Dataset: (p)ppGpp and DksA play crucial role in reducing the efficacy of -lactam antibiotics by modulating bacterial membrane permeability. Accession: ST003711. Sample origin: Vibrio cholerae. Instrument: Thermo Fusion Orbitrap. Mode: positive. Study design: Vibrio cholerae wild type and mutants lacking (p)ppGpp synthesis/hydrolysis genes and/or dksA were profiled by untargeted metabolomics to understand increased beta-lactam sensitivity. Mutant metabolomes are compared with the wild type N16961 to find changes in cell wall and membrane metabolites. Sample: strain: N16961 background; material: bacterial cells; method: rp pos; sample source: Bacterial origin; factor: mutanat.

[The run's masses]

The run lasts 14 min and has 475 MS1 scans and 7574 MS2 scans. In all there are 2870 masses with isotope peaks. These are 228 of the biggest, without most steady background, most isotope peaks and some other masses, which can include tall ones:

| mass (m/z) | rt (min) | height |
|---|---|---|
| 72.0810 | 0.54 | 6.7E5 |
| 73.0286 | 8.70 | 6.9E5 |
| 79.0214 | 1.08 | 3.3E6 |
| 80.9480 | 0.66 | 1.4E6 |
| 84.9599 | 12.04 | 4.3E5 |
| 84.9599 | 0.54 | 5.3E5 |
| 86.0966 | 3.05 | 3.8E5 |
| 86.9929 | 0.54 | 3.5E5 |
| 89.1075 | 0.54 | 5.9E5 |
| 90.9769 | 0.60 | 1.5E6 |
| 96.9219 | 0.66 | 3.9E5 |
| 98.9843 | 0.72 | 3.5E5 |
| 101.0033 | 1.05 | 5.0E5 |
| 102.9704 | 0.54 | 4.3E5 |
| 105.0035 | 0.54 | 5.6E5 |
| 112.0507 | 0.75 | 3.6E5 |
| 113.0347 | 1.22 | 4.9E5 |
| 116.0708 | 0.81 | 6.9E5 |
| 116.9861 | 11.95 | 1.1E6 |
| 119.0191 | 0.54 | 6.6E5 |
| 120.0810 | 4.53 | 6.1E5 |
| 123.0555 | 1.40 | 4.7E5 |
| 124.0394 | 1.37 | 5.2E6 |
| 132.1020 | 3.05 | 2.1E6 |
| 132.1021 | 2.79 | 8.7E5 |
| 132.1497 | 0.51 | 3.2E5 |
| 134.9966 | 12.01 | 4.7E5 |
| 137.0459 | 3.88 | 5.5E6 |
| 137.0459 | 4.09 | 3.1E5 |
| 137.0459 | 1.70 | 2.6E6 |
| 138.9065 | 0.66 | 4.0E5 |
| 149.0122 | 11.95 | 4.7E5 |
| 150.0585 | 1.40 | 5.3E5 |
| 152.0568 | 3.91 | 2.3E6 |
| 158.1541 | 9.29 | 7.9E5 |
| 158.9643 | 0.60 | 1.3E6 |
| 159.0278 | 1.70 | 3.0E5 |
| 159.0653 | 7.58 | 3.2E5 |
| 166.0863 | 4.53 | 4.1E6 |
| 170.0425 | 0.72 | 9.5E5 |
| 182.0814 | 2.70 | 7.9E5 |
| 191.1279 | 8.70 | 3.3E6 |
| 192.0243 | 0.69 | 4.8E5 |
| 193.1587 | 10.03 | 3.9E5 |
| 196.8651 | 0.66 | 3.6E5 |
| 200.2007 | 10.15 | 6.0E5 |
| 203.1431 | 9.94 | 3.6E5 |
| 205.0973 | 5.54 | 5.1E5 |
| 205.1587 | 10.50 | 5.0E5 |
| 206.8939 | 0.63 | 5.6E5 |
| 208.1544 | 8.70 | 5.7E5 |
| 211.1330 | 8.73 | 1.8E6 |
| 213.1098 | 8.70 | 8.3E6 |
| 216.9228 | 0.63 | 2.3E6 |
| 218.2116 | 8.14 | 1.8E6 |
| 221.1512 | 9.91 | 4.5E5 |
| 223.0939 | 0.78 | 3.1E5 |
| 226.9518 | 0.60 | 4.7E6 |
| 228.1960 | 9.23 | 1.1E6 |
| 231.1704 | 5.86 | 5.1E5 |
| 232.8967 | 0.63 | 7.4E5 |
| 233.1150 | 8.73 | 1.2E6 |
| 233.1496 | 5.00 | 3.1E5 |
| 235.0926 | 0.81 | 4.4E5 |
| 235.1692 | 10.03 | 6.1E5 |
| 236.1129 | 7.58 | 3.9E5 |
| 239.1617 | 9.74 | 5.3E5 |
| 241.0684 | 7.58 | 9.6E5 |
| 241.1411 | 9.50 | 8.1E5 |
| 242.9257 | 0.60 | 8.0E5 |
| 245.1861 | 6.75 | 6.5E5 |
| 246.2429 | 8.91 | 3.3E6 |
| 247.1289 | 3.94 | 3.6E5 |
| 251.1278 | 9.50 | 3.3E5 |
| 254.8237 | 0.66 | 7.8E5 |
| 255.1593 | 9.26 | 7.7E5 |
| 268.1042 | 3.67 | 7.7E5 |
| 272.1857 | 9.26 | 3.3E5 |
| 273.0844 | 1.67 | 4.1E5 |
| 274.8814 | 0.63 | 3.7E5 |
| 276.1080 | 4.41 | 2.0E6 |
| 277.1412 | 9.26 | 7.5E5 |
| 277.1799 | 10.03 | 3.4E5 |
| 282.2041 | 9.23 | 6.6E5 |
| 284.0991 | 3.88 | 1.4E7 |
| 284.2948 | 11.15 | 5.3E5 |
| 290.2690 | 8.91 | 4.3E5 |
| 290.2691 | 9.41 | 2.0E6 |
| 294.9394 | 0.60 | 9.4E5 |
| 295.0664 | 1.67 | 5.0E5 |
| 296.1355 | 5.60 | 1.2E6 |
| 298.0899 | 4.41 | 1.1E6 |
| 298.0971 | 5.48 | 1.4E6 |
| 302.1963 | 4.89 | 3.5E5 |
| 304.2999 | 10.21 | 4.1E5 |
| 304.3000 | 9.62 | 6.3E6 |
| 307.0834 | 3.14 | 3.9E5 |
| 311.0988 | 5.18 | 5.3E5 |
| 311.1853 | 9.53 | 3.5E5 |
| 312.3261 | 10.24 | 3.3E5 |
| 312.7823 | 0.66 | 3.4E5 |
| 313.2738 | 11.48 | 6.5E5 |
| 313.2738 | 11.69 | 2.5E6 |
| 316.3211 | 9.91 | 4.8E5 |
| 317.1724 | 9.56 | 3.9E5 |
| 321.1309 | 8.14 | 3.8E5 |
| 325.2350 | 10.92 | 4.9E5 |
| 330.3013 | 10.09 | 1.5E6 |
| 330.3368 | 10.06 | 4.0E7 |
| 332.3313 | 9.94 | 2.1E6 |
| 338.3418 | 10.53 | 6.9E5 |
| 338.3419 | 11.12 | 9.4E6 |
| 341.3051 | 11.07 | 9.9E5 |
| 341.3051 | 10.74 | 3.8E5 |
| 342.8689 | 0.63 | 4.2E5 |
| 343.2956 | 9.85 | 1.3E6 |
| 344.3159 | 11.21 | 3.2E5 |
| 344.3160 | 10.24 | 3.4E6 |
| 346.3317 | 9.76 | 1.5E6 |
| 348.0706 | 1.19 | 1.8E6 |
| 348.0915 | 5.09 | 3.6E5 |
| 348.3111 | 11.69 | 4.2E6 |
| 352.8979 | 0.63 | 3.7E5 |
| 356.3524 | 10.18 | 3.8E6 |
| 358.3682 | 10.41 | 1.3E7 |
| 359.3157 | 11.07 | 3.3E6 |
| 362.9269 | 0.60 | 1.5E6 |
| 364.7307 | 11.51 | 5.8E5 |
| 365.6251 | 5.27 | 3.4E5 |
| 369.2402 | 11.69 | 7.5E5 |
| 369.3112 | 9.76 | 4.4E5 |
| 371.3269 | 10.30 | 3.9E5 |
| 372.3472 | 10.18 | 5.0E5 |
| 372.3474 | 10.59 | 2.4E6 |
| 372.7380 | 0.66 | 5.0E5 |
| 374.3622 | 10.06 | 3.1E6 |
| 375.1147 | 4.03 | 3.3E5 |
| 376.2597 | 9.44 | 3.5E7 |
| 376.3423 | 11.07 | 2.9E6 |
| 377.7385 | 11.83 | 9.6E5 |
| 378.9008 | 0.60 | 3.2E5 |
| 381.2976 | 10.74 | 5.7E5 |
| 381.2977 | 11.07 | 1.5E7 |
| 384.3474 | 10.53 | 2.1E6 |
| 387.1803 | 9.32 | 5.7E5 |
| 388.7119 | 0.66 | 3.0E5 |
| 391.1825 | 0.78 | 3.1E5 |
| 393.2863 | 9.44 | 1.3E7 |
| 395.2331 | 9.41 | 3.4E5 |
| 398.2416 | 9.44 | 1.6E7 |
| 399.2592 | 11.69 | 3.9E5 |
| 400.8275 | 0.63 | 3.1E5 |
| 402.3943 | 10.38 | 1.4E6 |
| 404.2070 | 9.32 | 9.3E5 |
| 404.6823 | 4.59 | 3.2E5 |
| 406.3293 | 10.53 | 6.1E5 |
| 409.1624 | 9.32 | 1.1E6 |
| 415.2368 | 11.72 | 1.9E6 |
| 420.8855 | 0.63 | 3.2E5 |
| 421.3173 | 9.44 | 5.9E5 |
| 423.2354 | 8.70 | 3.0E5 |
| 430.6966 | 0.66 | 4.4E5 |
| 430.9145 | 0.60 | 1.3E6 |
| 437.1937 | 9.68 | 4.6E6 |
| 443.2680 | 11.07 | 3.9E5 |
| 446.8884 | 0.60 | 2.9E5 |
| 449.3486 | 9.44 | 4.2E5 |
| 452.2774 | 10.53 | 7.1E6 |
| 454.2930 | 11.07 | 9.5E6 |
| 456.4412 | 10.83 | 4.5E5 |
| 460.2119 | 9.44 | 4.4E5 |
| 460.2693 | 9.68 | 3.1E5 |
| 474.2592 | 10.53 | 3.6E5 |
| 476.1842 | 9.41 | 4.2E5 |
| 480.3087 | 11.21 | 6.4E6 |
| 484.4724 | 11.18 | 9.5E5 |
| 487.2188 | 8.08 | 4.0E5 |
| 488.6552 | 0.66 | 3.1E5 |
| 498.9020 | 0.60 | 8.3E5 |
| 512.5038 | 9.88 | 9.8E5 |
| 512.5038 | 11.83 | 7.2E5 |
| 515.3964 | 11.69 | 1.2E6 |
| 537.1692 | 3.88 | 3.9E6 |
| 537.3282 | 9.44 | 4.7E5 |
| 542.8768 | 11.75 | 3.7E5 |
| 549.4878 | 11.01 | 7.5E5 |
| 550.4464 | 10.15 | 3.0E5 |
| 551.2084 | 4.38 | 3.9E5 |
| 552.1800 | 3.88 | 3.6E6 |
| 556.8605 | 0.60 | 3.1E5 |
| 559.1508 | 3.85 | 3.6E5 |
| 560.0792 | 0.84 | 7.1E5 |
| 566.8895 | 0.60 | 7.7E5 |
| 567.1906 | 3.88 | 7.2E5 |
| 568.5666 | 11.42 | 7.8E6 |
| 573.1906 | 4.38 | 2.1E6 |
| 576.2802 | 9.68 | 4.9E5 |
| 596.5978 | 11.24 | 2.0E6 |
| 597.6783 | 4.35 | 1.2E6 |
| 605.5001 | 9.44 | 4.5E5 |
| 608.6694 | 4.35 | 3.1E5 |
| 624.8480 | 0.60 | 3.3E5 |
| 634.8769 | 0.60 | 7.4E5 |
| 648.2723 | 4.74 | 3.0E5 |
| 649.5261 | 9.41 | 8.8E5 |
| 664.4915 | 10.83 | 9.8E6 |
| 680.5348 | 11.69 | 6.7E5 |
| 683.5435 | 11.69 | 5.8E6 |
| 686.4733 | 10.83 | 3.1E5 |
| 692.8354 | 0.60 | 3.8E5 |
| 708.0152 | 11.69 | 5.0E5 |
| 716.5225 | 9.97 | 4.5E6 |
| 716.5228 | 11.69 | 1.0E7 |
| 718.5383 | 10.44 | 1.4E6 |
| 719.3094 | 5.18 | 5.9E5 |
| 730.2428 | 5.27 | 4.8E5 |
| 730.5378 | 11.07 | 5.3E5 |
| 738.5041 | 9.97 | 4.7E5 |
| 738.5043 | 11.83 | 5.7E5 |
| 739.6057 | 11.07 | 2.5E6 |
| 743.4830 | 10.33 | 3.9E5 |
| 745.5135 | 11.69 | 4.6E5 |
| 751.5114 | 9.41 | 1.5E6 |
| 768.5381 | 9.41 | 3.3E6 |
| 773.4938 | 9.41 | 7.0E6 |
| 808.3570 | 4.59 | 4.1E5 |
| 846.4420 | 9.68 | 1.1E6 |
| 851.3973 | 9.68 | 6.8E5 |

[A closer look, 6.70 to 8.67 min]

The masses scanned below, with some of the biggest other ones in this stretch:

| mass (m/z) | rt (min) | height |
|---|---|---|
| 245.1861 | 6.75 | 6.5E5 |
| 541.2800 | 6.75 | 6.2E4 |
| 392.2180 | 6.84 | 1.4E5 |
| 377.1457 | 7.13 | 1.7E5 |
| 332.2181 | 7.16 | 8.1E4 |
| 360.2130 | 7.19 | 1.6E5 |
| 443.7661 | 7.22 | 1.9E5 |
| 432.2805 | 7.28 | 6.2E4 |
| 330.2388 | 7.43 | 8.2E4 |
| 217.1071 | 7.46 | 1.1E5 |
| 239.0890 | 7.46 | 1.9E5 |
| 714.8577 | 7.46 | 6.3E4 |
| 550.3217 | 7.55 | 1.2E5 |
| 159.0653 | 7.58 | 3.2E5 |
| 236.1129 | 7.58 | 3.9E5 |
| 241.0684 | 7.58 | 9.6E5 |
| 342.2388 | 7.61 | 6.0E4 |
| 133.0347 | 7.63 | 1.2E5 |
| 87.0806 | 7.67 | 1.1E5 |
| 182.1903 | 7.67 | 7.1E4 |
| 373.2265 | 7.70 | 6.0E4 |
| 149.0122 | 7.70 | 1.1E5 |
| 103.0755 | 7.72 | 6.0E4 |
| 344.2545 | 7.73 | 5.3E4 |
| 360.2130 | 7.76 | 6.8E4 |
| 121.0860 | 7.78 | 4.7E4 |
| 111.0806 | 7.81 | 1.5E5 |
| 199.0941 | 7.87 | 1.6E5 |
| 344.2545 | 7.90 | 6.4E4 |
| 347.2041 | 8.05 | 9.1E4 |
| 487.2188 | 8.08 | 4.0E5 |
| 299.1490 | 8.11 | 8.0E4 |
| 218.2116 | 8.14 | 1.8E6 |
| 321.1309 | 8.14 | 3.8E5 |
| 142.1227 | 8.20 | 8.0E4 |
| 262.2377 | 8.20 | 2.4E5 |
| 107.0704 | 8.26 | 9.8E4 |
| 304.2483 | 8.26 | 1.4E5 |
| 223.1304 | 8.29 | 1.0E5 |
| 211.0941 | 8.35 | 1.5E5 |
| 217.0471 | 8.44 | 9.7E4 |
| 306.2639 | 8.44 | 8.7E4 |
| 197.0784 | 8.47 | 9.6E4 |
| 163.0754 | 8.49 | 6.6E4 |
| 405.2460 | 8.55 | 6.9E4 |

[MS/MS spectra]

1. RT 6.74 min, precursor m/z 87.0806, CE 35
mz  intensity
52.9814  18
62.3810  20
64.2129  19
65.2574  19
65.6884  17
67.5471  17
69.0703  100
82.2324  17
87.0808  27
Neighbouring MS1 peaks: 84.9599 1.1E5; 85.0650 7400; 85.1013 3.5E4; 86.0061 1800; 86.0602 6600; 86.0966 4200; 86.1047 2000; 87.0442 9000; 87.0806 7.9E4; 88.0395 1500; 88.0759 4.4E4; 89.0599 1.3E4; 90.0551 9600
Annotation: Ion C5H11O+, likely [M+H]+ of C5H10O; structure open. Much of the strong signal is not assigned to this ion.

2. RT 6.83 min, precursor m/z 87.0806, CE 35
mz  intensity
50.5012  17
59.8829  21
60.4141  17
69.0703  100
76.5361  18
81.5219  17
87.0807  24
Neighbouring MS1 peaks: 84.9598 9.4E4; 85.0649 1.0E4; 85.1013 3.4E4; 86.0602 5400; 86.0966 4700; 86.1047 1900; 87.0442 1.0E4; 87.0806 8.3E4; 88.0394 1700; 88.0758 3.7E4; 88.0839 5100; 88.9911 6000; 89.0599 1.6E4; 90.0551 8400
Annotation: The ion is C5H11O+. This scan alone may not settle the call. Estimated probability 0.98.
Candidates for C5H10O [M+H]+, with the chance of each: Cyclopentanol, OC1CCCC1, p=0.13 | 2-methyl-3-buten-2-ol, C=CC(C)(C)O, p=0.06 | 2,4-dimethyloxetane, CC1CC(C)O1, p=0.03 | 2-Methyltetrahydrofuran, CC1CCCO1, p=0.03 | other, p=0.75
Fragment ions: 69.0703 C5H9+ (loss of H2O) | 87.0807 C5H11O+ (precursor)

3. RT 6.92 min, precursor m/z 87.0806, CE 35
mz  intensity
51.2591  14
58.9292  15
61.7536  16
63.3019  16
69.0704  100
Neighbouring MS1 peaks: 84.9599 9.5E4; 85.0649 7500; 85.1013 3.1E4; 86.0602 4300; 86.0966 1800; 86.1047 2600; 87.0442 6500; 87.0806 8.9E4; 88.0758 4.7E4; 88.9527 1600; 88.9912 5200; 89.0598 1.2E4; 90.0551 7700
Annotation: The ion is C5H11O+. This scan alone may not settle the call. Estimated probability 0.98.
Candidates for C5H10O [M+H]+, with the chance of each: Cyclopentanol, OC1CCCC1, p=0.13 | 2-methyl-3-buten-2-ol, C=CC(C)(C)O, p=0.06 | 2-Methyltetrahydrofuran, CC1CCCO1, p=0.03 | other, p=0.78
Fragment ions: 69.0704 C5H9+ (loss of H2O)

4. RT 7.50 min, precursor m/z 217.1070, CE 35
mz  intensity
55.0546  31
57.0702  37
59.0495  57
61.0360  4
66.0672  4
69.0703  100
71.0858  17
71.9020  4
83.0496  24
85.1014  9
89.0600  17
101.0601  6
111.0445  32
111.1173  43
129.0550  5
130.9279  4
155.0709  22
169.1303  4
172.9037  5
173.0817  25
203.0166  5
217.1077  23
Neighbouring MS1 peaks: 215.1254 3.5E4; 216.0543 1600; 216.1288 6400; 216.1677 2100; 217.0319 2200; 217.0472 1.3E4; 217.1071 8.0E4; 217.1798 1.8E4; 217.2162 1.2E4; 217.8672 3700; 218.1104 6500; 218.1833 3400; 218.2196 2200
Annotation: Ion C10H17O5+, likely [M+H]+ of C10H16O5; structure open. This scan alone may not settle the call. Estimated probability 0.82.
Candidates, with the chance of each: Lactone G (AA-DEG), O=C1CCCCC(=O)OCCOCCO1 as [M+H]+, p=0.26 | bis(2-hydroxyethyl) hexanedioate, O=C(CCCCC(=O)OCCO)OCCO as [M+H-H2O]+, p=0.08 | 6-[2-(2-hydroxyethoxy)ethoxy]-6-oxohexanoic acid, O=C(O)CCCCC(=O)OCCOCCO as [M+H-H2O]+, p=0.03 | other, p=0.63
Fragment ions: 55.0546 C4H7+ | 57.0702 C4H9+ | 59.0495 C3H7O+ | 69.0703 C5H9+ | 71.0858 C5H11+ | 83.0496 C5H7O+ | 85.1014 C6H13+ | 89.0600 C4H9O2+ | 101.0601 C5H9O2+ | 111.0445 C6H7O2+ | 111.1173 C8H15+ | 129.0550 C6H9O3+ (loss of C4H8O2) | 155.0709 C8H11O3+ (loss of C2H6O2) | 173.0817 C8H13O4+ (loss of C2H4O) | 217.1077 C10H17O5+ (precursor)

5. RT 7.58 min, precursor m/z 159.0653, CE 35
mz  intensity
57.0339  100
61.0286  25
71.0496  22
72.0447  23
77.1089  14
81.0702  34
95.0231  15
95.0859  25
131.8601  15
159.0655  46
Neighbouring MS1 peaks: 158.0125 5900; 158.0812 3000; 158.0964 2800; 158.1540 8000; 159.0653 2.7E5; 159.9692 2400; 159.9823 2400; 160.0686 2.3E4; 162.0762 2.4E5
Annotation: The ion is C7H11O4+. Possibly formed in the source. Estimated probability 1.00.
Fragment ions: 57.0339 C3H5O+ | 61.0286 C2H5O2+ (loss of C5H6O2) | 71.0496 C4H7O+ (loss of C3H4O3) | 81.0702 C6H9+ (loss of CH2O4) | 159.0655 C7H11O4+ (precursor)

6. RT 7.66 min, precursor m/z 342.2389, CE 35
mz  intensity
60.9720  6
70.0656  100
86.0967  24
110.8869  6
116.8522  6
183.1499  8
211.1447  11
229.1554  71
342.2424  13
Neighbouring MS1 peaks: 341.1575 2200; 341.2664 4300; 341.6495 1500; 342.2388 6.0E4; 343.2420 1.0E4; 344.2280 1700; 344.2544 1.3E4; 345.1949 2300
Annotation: Neutral formula C17H31N3O4 ([M+H]+); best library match diprotin A, SMILES CCC(C)C(N)C(=O)N1CCCC1C(=O)NC(C(=O)O)C(C)CC. Isomers are not excluded.
Fragment ions: 70.0656 C4H8N+ | 86.0967 C5H12N+ | 183.1499 C10H19N2O+ | 211.1447 C11H19N2O2+ | 229.1554 C11H21N2O3+ | 342.2424 C17H32N3O4+ (precursor)

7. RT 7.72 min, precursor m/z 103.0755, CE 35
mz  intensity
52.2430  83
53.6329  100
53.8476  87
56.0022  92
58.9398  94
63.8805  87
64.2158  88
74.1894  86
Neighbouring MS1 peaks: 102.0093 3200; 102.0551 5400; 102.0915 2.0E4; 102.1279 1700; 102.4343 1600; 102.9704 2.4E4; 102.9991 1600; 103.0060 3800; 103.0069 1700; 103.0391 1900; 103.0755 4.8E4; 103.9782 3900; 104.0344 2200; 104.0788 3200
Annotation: Best ion formula, uncertain: C5H11O2+. This scan alone may not settle the call. Much of the strong signal is not assigned to this ion.

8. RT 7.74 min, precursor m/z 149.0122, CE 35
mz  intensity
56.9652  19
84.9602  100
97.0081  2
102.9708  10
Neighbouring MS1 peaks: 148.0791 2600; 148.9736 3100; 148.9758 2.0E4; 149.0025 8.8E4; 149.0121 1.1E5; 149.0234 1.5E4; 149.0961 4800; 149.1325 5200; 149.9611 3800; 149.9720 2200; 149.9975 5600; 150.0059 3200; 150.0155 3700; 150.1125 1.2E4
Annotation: Likely calcium adduct ion: CaC3H9O4+. Estimated probability 0.96. The spectrum may be mixed.

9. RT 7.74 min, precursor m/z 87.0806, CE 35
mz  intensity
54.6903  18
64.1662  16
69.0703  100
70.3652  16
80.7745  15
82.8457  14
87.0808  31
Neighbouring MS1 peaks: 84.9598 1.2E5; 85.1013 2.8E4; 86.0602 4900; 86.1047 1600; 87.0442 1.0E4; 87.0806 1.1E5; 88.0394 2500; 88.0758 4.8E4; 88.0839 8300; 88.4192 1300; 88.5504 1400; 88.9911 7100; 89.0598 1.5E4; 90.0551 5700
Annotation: Ion C5H11O+, likely [M+H]+ of C5H10O; structure open. This scan alone may not settle the call. Estimated probability 0.71.
Candidates for C5H10O [M+H]+, with the chance of each: Cyclopentanol, OC1CCCC1, p=0.29 | 2-methyl-3-buten-2-ol, C=CC(C)(C)O, p=0.07 | other, p=0.64
Fragment ions: 69.0703 C5H9+ (loss of H2O) | 87.0808 C5H11O+ (precursor)

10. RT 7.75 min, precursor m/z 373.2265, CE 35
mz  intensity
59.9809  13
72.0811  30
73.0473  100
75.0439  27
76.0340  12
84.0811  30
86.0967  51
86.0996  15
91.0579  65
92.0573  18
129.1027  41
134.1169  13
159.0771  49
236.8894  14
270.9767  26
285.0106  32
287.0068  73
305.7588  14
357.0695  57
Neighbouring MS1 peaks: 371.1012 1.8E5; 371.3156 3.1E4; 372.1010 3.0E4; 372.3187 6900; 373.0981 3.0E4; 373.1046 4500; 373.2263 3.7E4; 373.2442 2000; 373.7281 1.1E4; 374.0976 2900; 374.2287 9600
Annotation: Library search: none. No confident formula. Low-mass fragments fit 159.0771 C6H11N2O3+, 129.1027 C6H13N2O+, 86.0967 C5H12N+, 84.0811 C5H10N+, 75.0439 C3H7O2+, 72.0811 C4H10N+. The spectrum may be mixed.

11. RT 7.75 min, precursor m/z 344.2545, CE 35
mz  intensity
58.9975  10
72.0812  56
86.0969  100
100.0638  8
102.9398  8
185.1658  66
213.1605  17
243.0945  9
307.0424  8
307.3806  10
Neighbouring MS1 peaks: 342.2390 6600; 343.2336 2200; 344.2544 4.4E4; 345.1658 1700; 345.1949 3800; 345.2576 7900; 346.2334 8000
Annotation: Ion C17H34N3O4+, likely [M+H]+ of C17H33N3O4; structure open. Estimated probability 0.96. Likely class: Polypeptides.
Candidates for C17H33N3O4 [M+H]+, with the chance of each: Val-Ile-Ile, CCC(C)C(NC(=O)C(NC(=O)C(N)C(C)C)C(C)CC)C(=O)O, p=0.06 | Val-Ile-Leu, CCC(C)C(NC(=O)C(N)C(C)C)C(=O)NC(CC(C)C)C(=O)O, p=0.04 | Val-Leu-Ile, CCC(C)C(NC(=O)C(CC(C)C)NC(=O)C(N)C(C)C)C(=O)O, p=0.03 | other, p=0.87
Fragment ions: 72.0812 C4H10N+ | 86.0969 C5H12N+ | 185.1658 C10H21N2O+ | 213.1605 C11H21N2O2+

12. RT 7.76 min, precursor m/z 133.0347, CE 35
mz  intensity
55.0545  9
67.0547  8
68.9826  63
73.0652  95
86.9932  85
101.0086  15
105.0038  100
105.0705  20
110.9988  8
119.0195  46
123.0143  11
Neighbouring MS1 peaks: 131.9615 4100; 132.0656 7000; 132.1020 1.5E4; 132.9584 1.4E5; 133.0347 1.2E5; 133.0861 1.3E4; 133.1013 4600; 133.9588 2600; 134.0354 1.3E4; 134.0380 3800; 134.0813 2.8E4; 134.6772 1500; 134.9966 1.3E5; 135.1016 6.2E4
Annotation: Likely magnesium adduct ion: MgC3H9O4+. Estimated probability 0.97. The spectrum may be mixed.

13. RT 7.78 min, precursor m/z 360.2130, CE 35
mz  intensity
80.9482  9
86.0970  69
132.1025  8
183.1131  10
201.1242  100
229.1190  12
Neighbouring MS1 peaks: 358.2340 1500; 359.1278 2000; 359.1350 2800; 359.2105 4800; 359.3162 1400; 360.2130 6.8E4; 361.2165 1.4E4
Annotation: Tentatively Asp-Ile-Ile, CCC(C)C(NC(=O)C(NC(=O)C(N)CC(=O)O)C(C)CC)C(=O)O or a related isomer (C16H29N3O6, [M+H]+). Estimated probability 0.51.
Fragment ions: 86.0970 C5H12N+ | 132.1025 C6H14NO2+ | 183.1131 C9H15N2O2+ | 201.1242 C9H17N2O3+ | 229.1190 C10H17N2O4+

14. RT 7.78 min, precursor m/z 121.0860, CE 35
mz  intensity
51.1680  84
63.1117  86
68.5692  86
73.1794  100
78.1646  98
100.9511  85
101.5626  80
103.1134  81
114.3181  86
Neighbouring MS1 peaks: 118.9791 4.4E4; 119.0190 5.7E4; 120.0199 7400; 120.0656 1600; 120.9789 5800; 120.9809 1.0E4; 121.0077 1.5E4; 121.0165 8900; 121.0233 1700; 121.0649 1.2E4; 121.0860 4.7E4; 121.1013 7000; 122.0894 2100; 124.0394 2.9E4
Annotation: Best ion formula, uncertain: C5H13O3+. This scan alone may not settle the call. Much of the strong signal is not assigned to this ion. The spectrum may be mixed.

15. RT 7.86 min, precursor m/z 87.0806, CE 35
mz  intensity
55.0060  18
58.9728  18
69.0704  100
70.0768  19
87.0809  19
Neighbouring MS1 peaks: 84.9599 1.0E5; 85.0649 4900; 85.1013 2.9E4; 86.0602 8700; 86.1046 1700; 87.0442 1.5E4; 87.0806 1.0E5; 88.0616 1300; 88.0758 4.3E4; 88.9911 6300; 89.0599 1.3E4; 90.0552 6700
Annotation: Ion C5H11O+, likely [M+H]+ of C5H10O; structure open. Estimated probability 0.73.
Candidates for C5H10O [M+H]+, with the chance of each: Cyclopentanol, OC1CCCC1, p=0.26 | other, p=0.74
Fragment ions: 69.0704 C5H9+ (loss of H2O) | 87.0809 C5H11O+ (precursor)

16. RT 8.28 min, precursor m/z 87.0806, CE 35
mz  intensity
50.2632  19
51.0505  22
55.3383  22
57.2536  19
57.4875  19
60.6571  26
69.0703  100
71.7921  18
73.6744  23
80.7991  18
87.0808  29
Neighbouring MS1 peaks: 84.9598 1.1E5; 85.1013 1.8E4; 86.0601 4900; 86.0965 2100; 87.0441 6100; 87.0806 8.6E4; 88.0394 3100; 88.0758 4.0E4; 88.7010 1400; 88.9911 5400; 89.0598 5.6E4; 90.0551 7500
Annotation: The ion is C5H11O+. This scan alone may not settle the call. Much of the strong signal is not assigned to this ion.

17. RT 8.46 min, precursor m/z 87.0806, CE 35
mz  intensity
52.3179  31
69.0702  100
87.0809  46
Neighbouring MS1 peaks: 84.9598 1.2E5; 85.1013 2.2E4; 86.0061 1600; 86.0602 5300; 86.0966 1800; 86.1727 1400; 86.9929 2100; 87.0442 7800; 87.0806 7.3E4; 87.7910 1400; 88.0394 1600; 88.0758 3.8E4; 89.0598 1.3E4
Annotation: The ion is C5H11O+. This scan alone may not settle the call. Estimated probability 0.98.
Candidates for C5H10O [M+H]+, with the chance of each: Cyclopentanol, OC1CCCC1, p=0.29 | 2-methyl-3-buten-2-ol, C=CC(C)(C)O, p=0.05 | 3-Methyl-3-buten-2-ol, (R)-, C=C(C)C(C)O, p=0.03 | other, p=0.63
Fragment ions: 69.0702 C5H9+ (loss of H2O) | 87.0809 C5H11O+ (precursor)

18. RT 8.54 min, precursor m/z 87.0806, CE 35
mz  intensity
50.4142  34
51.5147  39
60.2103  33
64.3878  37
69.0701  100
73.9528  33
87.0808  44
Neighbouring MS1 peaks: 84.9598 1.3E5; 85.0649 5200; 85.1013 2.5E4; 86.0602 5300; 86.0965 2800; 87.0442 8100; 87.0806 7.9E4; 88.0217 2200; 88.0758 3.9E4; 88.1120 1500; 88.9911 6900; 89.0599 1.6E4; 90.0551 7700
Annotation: The ion is C5H11O+. This scan alone may not settle the call. Much of the strong signal is not assigned to this ion.

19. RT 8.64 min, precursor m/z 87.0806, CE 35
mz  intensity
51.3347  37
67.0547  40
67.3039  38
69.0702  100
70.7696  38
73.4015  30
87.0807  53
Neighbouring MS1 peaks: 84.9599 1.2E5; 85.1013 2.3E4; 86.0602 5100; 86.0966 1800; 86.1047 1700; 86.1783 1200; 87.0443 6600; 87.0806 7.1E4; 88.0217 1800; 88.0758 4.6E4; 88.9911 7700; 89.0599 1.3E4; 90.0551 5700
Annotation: The ion is C5H11O+. This scan alone may not settle the call.

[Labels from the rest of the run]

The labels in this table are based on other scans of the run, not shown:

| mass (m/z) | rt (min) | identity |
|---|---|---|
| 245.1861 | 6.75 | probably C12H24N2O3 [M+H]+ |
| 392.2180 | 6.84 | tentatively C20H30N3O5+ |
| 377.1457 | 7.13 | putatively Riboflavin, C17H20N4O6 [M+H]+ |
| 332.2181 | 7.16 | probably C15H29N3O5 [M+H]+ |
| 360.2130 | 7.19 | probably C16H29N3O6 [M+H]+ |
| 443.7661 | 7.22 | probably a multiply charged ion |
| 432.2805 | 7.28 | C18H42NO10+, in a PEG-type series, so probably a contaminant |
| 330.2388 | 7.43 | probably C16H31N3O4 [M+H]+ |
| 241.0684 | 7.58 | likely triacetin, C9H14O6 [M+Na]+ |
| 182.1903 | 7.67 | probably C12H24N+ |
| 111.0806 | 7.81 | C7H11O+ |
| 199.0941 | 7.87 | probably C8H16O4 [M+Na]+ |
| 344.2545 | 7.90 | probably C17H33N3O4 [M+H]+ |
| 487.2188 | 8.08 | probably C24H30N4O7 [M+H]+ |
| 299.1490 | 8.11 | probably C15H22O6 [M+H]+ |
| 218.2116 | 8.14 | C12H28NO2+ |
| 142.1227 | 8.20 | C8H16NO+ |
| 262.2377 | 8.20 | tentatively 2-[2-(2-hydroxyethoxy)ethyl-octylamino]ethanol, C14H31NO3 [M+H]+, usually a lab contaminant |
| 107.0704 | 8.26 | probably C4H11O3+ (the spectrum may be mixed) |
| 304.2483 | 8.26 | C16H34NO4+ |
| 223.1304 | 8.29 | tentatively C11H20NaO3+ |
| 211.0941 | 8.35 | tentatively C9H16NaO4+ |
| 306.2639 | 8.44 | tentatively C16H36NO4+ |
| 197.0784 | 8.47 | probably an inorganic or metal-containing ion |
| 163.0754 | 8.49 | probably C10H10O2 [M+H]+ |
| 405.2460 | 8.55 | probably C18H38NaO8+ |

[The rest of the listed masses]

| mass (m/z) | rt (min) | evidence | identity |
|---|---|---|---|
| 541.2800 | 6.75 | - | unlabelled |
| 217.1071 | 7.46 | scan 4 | probably C10H16O5 [M+H]+ |
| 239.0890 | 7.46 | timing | probably [M+Na]+ of the molecule that gives 217.1071 (C10H16O5) |
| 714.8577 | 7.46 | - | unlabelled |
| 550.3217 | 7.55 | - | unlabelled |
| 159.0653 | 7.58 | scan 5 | C7H11O4+ |
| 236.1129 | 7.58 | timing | probably [M+NH4]+ of the molecule that gives 241.0684 (likely triacetin) |
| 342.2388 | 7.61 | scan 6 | putatively diprotin A or an isomer, C17H31N3O4 [M+H]+ |
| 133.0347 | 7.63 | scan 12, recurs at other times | probably a magnesium adduct ion (perhaps background, or a peak's tail) |
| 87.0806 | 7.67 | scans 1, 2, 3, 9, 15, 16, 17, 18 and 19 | probably C5H10O [M+H]+ (the spectrum may be mixed) |
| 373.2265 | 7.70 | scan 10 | unlabelled |
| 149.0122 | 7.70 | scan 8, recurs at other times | probably a calcium adduct ion (perhaps background, or a peak's tail) |
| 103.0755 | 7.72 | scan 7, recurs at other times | tentatively C5H11O2+ (the spectrum may be mixed) (perhaps background, or a peak's tail) |
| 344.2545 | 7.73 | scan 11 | probably C17H33N3O4 [M+H]+ |
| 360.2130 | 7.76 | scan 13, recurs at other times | tentatively Asp-Ile-Ile or an isomer, C16H29N3O6 [M+H]+ (perhaps background, or a peak's tail) |
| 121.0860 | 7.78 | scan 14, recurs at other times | tentatively C5H13O3+ (the spectrum may be mixed) (perhaps background, or a peak's tail) |
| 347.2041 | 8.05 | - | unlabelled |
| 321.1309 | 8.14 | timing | probably [M+Na]+ of the molecule that gives 299.1490 (C15H22O6) |
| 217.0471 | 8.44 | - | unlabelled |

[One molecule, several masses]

- At 7.46 min, 2 masses probably come from one molecule, C10H16O5: 217.1071 [M+H]+ and 239.0890 [M+Na]+.
- At 7.58 min, 2 masses probably come from one molecule, likely triacetin (C9H14O6): 241.0684 [M+Na]+ and 236.1129 [M+NH4]+.
- At 8.11 min, 2 masses probably come from one molecule, C15H22O6: 299.1490 [M+H]+ and 321.1309 [M+Na]+.